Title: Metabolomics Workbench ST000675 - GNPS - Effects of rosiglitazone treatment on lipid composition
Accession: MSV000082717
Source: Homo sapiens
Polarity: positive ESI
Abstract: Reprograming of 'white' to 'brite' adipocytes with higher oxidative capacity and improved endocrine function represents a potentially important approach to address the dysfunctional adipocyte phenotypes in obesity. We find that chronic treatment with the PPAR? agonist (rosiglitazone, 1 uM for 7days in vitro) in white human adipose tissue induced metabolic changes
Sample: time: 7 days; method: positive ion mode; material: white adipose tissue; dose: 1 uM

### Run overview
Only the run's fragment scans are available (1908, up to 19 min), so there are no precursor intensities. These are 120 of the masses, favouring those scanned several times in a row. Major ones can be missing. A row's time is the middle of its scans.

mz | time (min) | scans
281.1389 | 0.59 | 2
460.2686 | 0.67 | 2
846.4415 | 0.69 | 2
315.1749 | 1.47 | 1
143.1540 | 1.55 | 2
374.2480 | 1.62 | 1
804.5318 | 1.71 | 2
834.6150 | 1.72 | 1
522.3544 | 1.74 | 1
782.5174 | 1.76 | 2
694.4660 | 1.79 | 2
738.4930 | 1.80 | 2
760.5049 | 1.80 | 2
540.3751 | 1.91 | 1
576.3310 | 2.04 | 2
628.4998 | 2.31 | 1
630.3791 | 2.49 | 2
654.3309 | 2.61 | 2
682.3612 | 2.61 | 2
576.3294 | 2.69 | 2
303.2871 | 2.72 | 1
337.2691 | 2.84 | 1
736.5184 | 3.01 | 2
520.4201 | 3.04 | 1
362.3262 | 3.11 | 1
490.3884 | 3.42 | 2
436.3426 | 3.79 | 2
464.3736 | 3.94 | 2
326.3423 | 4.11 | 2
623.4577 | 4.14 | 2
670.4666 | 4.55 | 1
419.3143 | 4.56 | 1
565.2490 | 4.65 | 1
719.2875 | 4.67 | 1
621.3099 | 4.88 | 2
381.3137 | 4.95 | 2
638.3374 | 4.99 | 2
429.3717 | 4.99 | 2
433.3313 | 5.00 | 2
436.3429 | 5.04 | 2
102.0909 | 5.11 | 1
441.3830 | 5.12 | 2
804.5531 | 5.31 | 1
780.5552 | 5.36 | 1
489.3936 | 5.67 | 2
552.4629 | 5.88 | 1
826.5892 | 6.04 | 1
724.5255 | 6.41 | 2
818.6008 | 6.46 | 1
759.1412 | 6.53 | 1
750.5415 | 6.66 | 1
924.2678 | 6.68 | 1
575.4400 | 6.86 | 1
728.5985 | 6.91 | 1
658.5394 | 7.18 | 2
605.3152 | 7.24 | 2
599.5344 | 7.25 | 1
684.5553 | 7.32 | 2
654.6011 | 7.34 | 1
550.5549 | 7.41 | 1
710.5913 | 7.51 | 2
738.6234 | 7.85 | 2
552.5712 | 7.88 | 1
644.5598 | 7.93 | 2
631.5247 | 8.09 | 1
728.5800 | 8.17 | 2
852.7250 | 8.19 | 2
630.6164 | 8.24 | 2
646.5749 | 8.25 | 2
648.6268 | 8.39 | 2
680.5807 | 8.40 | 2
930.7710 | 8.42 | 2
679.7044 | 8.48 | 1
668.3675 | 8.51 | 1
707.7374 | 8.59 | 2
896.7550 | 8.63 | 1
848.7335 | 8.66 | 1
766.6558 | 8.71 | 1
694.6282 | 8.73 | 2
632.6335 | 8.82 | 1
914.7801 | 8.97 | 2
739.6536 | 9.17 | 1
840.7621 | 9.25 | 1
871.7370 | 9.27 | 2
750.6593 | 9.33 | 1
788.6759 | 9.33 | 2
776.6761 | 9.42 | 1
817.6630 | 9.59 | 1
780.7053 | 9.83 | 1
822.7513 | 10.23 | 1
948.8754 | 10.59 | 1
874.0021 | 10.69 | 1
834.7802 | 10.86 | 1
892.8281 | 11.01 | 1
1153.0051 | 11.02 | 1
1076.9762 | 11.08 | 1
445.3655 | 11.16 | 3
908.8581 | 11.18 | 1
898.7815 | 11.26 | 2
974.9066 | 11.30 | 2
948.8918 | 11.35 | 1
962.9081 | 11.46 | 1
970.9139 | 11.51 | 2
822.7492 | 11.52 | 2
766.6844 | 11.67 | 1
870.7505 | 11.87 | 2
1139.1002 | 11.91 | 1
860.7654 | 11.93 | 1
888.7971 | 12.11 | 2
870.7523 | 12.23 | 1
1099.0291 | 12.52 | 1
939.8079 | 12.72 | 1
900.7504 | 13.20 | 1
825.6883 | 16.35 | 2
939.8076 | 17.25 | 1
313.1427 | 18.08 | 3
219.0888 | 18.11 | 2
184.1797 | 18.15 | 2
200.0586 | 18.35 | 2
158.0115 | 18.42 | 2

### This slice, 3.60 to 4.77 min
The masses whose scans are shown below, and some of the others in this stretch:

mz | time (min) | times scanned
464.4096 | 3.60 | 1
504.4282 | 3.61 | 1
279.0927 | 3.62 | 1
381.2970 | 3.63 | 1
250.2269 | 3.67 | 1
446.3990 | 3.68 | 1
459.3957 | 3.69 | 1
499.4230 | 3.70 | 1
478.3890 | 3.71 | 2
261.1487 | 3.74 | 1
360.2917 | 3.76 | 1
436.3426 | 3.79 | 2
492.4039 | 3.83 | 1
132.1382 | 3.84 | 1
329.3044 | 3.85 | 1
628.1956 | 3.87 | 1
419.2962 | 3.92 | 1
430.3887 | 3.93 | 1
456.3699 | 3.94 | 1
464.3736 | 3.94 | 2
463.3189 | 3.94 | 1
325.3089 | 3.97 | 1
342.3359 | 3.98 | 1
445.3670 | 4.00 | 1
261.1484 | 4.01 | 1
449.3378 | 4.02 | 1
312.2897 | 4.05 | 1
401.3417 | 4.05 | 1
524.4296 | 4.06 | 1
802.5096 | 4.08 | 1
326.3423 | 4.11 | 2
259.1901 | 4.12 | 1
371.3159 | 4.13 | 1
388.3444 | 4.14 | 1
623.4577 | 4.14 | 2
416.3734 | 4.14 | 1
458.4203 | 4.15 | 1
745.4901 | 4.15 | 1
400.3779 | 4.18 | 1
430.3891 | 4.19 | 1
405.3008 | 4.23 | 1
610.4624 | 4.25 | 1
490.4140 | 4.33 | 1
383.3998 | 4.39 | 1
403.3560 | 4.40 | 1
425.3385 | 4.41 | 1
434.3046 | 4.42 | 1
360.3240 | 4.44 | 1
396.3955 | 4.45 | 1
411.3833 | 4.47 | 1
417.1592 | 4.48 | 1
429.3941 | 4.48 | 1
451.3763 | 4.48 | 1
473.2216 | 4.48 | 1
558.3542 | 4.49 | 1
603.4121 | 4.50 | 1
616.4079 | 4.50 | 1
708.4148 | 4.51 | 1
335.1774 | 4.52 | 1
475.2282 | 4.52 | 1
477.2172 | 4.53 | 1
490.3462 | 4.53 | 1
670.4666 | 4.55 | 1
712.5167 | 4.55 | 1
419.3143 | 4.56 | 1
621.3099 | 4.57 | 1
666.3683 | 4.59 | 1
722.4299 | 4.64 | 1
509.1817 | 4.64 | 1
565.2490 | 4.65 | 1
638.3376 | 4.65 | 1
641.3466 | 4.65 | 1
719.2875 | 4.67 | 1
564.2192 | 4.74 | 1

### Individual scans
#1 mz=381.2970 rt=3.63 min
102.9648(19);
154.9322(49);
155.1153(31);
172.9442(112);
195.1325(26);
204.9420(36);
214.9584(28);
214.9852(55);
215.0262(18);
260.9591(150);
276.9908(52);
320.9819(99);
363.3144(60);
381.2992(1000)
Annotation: The ion is C21H42NaO4+. This ion alone may not settle the call.

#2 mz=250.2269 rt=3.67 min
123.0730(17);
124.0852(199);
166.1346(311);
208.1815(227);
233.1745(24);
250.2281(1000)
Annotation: Ion C15H28N3+, likely [M+H]+ of C15H27N3; structure open. (p = 0.87).
Peak formulas, by exact mass: 250.2281 C15H28N3+ precursor | 208.1815 C12H22N3+ (C3H6 lost) | 166.1346 C9H16N3+ (C6H12 lost)

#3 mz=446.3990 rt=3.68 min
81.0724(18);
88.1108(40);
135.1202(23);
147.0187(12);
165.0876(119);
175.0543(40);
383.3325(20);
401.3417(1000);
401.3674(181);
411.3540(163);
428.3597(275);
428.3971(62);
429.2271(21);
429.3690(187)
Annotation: Best ion formula, uncertain: C29H52NO2+. (p = 0.86).
Peak formulas, by exact mass: 401.3417 C27H45O2+ (C2H7N lost) | 88.1108 C5H14N+

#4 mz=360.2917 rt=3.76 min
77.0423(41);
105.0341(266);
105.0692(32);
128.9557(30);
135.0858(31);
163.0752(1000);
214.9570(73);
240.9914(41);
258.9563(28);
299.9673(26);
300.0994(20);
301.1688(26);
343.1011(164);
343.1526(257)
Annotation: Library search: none. Candidate ion formulas, none certain: C23H38NO2+ 0.28.

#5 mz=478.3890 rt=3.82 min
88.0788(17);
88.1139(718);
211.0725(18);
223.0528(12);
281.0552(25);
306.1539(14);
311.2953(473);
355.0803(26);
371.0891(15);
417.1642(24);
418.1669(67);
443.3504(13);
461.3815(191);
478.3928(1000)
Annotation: Best ion formula, uncertain: C29H52NO4+. This scan alone may not settle the call.

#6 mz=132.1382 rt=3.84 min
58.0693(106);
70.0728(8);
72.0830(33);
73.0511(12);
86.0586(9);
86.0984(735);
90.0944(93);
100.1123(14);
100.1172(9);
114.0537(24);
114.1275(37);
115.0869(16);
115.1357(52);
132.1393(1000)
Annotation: Best ion formula, uncertain: C7H18NO+. This spectrum alone may not be enough to confirm it.

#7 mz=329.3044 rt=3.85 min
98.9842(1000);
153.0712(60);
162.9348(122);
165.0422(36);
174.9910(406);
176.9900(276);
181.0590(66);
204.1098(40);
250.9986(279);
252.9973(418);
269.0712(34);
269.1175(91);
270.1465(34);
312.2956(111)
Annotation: Ion C20H41O3+, likely [M+H]+ of C20H40O3; structure open. Some main peaks are unassigned, so the spectrum may be mixed.

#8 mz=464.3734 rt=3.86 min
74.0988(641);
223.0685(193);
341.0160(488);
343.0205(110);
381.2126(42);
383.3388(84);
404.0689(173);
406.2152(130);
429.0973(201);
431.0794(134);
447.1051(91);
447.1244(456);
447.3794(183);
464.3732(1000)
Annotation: Best ion formula, uncertain: C28H50NO4+. This scan alone may not settle the call.

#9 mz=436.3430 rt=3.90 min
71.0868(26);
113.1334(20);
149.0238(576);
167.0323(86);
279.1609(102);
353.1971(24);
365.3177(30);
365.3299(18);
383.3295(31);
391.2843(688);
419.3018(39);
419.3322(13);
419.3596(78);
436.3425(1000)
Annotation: Ion C26H46NO4+, likely [M+NH4]+ of C26H42O4; structure open. (p = 0.93). Likely class: Benzene and substituted derivatives.
Peak formulas, by exact mass: 436.3425 C26H46NO4+ precursor | 391.2843 C24H39O4+ (C2H7N lost) | 279.1609 C16H23O4+ | 149.0238 C8H5O3+

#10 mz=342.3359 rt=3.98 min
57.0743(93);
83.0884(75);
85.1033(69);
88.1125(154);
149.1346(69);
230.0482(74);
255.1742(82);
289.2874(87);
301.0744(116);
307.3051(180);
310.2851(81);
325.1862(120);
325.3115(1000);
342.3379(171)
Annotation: The ion is C21H44NO2+. (p = 0.90).
Peak formulas, by exact mass: 342.3379 C21H44NO2+ precursor | 325.3115 C21H41O2+ (NH3 lost) | 289.2874 C21H37+ (2 H2O + NH3 lost)

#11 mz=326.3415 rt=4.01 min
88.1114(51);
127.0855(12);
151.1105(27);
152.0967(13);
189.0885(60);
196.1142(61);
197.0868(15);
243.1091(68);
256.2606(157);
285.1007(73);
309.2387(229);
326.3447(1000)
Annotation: Best ion formula, uncertain: C21H44NO+. This scan alone may not settle the call.

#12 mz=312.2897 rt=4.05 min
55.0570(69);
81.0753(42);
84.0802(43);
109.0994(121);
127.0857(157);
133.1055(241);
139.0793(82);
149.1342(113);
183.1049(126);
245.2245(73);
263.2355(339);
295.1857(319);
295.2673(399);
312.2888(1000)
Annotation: The ion is C19H38NO2+.

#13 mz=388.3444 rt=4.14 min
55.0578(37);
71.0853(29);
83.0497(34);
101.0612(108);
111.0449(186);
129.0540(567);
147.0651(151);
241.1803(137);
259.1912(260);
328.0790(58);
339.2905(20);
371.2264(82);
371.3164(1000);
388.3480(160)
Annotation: Likely Di(2-ethylhexyl) adipate, CCCCC(CC)COC(=O)CCCCC(=O)OCC(CC)CCCC (C22H42O4, [M+NH4]+). (p = 0.85). Likely class: Fatty Acyls.
Structure candidates for C22H42O4 [M+NH4]+, most likely first: Di(2-ethylhexyl) adipate, CCCCC(CC)COC(=O)CCCCC(=O)OCC(CC)CCCC, p=85% | Dioctyl adipate, CCCCCCCCOC(=O)CCCCC(=O)OCCCCCCCC, p=7% | not listed, p=8%
Peak formulas, by exact mass: 371.3164 C22H43O4+ (NH3 lost) | 259.1912 C14H27O4+ | 147.0651 C6H11O4+ | 129.0540 C6H9O3+ | 111.0449 C6H7O2+ | 101.0612 C5H9O2+

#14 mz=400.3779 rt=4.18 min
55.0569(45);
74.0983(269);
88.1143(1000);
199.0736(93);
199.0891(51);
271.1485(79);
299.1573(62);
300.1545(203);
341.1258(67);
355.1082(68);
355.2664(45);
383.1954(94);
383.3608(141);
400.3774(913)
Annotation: The ion is C24H50NO3+. This scan alone may not settle the call.

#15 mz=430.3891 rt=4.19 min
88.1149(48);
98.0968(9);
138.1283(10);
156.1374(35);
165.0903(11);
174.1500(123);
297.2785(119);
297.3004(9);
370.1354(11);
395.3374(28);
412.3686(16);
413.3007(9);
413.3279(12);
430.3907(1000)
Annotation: Ion C25H52NO4+, likely [M+H]+ of C25H51NO4; structure open. (p = 0.93). Likely class: Fatty Acyls.
Structure candidates for C25H51NO4 [M+H]+, most likely first: CCCCCCCCCCCCCCCC(=O)OC(C)CN(CC(C)O)CC(C)O (in silico), p=17% | not listed, p=83%
Peak formulas, by exact mass: 430.3907 C25H52NO4+ precursor | 297.2785 C19H37O2+ | 174.1500 C9H20NO2+ | 165.0903 C10H13O2+ | 156.1374 C9H18NO+ | 138.1283 C9H16N+ | 98.0968 C6H12N+

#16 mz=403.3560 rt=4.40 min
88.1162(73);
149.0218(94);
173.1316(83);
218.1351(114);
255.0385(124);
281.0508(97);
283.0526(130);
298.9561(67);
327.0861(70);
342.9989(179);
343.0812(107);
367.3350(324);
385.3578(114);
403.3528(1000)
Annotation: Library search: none. Formula: undetermined. Losses from the precursor: 2 H2O to 367.3350.

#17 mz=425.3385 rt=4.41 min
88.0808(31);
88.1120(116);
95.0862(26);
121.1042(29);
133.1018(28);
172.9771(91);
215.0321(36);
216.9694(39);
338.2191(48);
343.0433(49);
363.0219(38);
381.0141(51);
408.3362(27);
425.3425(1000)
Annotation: The ion is C27H46NaO2+. This ion alone may not settle the call.

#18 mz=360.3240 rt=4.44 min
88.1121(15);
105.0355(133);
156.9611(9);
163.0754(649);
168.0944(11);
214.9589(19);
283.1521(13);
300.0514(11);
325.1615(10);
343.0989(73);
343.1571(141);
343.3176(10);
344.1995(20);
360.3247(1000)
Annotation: Best ion formula, uncertain: C22H43NNaO+. This ion alone may not settle the call.

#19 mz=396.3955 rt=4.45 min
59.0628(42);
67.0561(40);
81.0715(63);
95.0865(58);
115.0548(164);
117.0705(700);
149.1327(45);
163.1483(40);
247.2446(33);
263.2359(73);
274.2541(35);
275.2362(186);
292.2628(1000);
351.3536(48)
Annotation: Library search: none. Formula: undetermined. Fragments with one fitting formula: 117.0705 C9H9+, 115.0548 C9H7+, 95.0865 C7H11+, 81.0715 C6H9+.

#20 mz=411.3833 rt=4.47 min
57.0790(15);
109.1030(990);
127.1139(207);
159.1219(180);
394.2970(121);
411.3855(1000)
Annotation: The ion is C26H51O3+. This scan alone may not settle the call.

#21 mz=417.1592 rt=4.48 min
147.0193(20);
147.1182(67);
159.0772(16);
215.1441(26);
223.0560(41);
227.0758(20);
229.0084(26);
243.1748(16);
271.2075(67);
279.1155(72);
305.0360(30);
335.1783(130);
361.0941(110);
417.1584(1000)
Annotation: Tentatively CC(C)(C)c1ccc(OP2OCC3(COP(O)OC3)CO2)c(C(C)(C)C)c1 (C19H30O6P2, [M+H]+). This scan alone may not settle the call. (p = 0.65).
Structure candidates for C19H30O6P2 [M+H]+, most likely first: CC(C)(C)c1ccc(OP2OCC3(COP(O)OC3)CO2)c(C(C)(C)C)c1, p=65% | not listed, p=35%
Peak formulas, by exact mass: 417.1584 C19H31O6P2+ precursor | 361.0941 C15H23O6P2+ (C4H8 lost) | 335.1783 C19H28O3P+ (H3O3P lost) | 305.0360 C11H15O6P2+ | 279.1155 C15H20O3P+ | 243.1748 C17H23O+ | 215.1441 C15H19O+ | 147.1182 C11H15+

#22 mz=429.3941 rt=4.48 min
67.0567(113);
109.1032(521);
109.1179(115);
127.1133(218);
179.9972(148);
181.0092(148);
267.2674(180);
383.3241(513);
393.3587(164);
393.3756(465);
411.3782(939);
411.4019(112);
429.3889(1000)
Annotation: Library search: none. Formula: undetermined. Losses from the precursor: 2 H2O to 393.3756. Fragments with one fitting formula: 127.1133 C8H15O+.

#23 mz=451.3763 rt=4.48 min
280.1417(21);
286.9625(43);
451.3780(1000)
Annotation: The ion is C26H52NaO4+. This ion alone may not settle the call.

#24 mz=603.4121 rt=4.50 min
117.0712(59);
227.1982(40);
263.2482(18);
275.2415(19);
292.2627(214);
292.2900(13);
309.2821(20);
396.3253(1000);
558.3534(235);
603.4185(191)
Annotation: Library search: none. Formula: undetermined. Losses from the precursor: C2H7N to 558.3534. Fragments with one fitting formula: 117.0712 C9H9+.

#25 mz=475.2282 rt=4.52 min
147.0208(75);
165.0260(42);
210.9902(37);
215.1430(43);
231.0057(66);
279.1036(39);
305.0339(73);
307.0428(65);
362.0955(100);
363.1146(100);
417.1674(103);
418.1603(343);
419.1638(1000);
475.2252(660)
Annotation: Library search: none. Candidate ion formulas, none certain: C21H35N2O10+ 0.08.

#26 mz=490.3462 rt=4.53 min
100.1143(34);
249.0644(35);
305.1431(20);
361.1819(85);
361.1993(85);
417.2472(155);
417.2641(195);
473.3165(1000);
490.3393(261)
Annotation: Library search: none. Candidate ion formulas, none certain: C27H49NNaO5+ 0.09.

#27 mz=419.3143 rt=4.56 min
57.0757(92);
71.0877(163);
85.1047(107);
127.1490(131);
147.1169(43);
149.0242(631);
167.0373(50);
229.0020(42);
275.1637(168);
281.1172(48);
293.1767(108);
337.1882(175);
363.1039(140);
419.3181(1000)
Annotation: The ion is C26H43O4+. This scan alone may not settle the call. (p = 0.96).
Structure candidates for C26H42O4 [M+H]+, most likely first: Octyl decyl phthalate, CCCCCCCCCCOC(=O)c1ccccc1C(=O)OCCCCCCCC, p=8% | Diisononyl phthalate, CC(C)CCCCCCOC(=O)c1ccccc1C(=O)OCCCCCCC(C)C, p=5% | not listed, p=87%
Peak formulas, by exact mass: 419.3181 C26H43O4+ precursor | 293.1767 C17H25O4+ | 275.1637 C17H23O3+ | 149.0242 C8H5O3+ | 147.1169 C11H15+ | 127.1490 C9H19+

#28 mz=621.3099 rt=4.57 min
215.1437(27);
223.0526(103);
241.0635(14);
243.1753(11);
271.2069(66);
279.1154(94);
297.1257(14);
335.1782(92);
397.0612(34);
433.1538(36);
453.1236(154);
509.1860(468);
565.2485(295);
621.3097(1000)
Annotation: Ion C33H51O7P2+, likely [M+H]+ of C33H50O7P2; structure open. (p = 0.95). Likely class: Benzene and substituted derivatives.
Peak formulas, by exact mass: 621.3097 C33H51O7P2+ precursor | 565.2485 C29H43O7P2+ (C4H8 lost) | 509.1860 C25H35O7P2+ | 453.1236 C21H27O7P2+ | 433.1538 C19H31O7P2+ | 397.0612 C17H19O7P2+ | 271.2069 C19H27O+ | 223.0526 C11H12O3P+ | 215.1437 C15H19O+

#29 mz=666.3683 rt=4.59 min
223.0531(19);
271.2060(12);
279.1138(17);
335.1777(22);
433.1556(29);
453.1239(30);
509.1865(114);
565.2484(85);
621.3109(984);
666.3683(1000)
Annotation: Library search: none. Candidate ion formulas, none certain: C31H56NO14+ 0.36. Losses from the precursor: C2H7N to 621.3109.

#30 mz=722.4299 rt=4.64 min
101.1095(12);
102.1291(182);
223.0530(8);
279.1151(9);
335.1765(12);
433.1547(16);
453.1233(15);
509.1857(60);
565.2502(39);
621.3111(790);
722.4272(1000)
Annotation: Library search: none. Candidate ion formulas, none certain: C35H64NO14+ 0.17. Fragments with one fitting formula: 102.1291 C6H16N+.

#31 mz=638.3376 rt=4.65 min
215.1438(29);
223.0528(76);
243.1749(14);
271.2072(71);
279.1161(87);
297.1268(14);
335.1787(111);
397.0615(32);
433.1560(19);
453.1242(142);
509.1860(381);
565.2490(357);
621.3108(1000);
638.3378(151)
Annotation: Comes out with scan 28, and together they fit one molecule, C33H50O7P2, as [M+H]+ there and [M+NH4]+ here. That would make the ion C33H54NO7P2+.
Structure candidates for C33H50O7P2 [M+NH4]+, most likely first: CC(C)(C)c1ccc(OP2OCC3(CO2)COP(=O)(Oc2ccc(C(C)(C)C)cc2C(C)(C)C)OC3)c(C(C)(C)C)c1, p=38% | not listed, p=62%
Peak formulas, by exact mass: 638.3378 C33H54NO7P2+ precursor | 621.3108 C33H51O7P2+ (NH3 lost) | 565.2490 C29H43O7P2+ (C4H11N lost) | 509.1860 C25H35O7P2+ | 453.1242 C21H27O7P2+ | 271.2072 C19H27O+

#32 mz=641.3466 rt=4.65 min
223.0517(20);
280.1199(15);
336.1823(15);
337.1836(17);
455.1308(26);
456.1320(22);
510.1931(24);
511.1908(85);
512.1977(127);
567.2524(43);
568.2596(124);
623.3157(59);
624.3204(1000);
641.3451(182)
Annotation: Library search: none. Candidate ion formulas, none certain: C28H53N2O14+ 0.21; C41H45N4O3+ 0.13. Losses from the precursor: NH3 to 624.3204.

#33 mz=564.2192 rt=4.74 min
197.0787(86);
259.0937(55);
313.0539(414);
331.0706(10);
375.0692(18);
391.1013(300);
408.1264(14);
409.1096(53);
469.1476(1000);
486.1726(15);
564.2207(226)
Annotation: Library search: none. Candidate ion formulas, none certain: C29H35NNaO9+ 0.14.

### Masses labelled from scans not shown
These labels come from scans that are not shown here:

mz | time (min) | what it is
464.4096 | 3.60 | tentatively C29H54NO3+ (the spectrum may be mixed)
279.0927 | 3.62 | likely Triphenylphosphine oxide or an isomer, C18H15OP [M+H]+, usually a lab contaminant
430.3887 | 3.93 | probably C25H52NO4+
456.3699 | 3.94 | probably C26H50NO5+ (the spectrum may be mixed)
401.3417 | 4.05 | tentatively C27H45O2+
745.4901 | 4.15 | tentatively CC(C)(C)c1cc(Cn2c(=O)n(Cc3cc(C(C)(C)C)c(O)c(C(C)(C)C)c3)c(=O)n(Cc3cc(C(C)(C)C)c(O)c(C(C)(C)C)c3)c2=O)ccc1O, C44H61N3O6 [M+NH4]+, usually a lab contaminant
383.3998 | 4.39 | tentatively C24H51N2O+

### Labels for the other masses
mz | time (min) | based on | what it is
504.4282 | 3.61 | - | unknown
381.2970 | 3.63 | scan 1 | probably C21H42NaO4+
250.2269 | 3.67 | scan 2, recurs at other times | probably C15H27N3 [M+H]+ (perhaps background, or a peak's tail)
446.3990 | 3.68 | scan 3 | tentatively C29H52NO2+
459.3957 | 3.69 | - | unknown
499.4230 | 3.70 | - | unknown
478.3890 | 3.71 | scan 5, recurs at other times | tentatively C29H52NO4+ (perhaps background, or a peak's tail)
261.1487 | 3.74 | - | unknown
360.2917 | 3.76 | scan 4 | unknown
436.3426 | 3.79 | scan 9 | probably C26H42O4 [M+NH4]+
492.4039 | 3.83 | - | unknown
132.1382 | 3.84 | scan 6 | tentatively C7H18NO+
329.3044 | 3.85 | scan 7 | probably C20H40O3 [M+H]+ (the spectrum may be mixed)
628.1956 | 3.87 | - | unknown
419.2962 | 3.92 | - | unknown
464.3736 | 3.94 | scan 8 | tentatively C28H50NO4+
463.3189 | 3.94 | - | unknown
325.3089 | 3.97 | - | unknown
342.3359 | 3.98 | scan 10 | C21H44NO2+
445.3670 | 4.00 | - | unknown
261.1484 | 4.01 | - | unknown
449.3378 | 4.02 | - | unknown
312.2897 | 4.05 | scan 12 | probably C19H38NO2+
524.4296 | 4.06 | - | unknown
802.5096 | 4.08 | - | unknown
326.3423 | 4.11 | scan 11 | tentatively C21H44NO+
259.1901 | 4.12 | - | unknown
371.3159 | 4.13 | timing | probably [M+H]+ of the molecule that gives 388.3444 (likely Di(2-ethylhexyl) adipate), usually a lab contaminant
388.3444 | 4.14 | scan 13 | likely Di(2-ethylhexyl) adipate, C22H42O4 [M+NH4]+, usually a lab contaminant
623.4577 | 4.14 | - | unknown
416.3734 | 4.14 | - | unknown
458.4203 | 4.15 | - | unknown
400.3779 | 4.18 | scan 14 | probably C24H50NO3+
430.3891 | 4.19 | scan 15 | probably C25H51NO4 [M+H]+
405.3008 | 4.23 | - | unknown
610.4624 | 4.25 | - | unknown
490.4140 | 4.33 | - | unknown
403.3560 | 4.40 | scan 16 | unknown
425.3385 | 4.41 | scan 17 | probably C27H46NaO2+
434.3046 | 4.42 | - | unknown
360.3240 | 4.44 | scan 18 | tentatively C22H43NNaO+
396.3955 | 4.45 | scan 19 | unknown
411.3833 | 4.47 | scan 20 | probably C26H51O3+
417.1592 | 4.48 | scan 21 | tentatively CC(C)(C)c1ccc(OP2OCC3(COP(O)OC3)CO2)c(C(C)(C)C)c1, C19H30O6P2 [M+H]+, usually a lab contaminant
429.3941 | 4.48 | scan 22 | unknown
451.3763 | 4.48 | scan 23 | probably C26H52NaO4+
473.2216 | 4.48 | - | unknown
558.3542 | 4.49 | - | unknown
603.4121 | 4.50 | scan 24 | unknown
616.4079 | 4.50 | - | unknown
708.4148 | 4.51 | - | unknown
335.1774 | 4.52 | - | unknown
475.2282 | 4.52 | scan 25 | unknown
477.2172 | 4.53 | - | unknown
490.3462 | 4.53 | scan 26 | unknown
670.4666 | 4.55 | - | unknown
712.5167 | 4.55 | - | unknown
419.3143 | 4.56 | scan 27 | probably C26H43O4+
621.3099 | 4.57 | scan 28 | probably C33H50O7P2 [M+H]+
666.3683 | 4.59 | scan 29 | unknown
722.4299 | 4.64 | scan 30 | unknown
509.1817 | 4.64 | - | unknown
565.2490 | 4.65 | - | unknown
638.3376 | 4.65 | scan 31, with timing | probably [M+NH4]+ of the molecule that gives 621.3099 (C33H50O7P2)
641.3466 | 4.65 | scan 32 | unknown
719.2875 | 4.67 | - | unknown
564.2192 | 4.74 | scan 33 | unknown

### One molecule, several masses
- At 4.14 min, 2 masses probably come from one molecule, likely Di(2-ethylhexyl) adipate (C22H42O4), usually a lab contaminant: 388.3444 [M+NH4]+ and 371.3159 [M+H]+.
- At 4.57 min, 2 masses probably come from one molecule, C33H50O7P2: 621.3099 [M+H]+ and 638.3376 [M+NH4]+.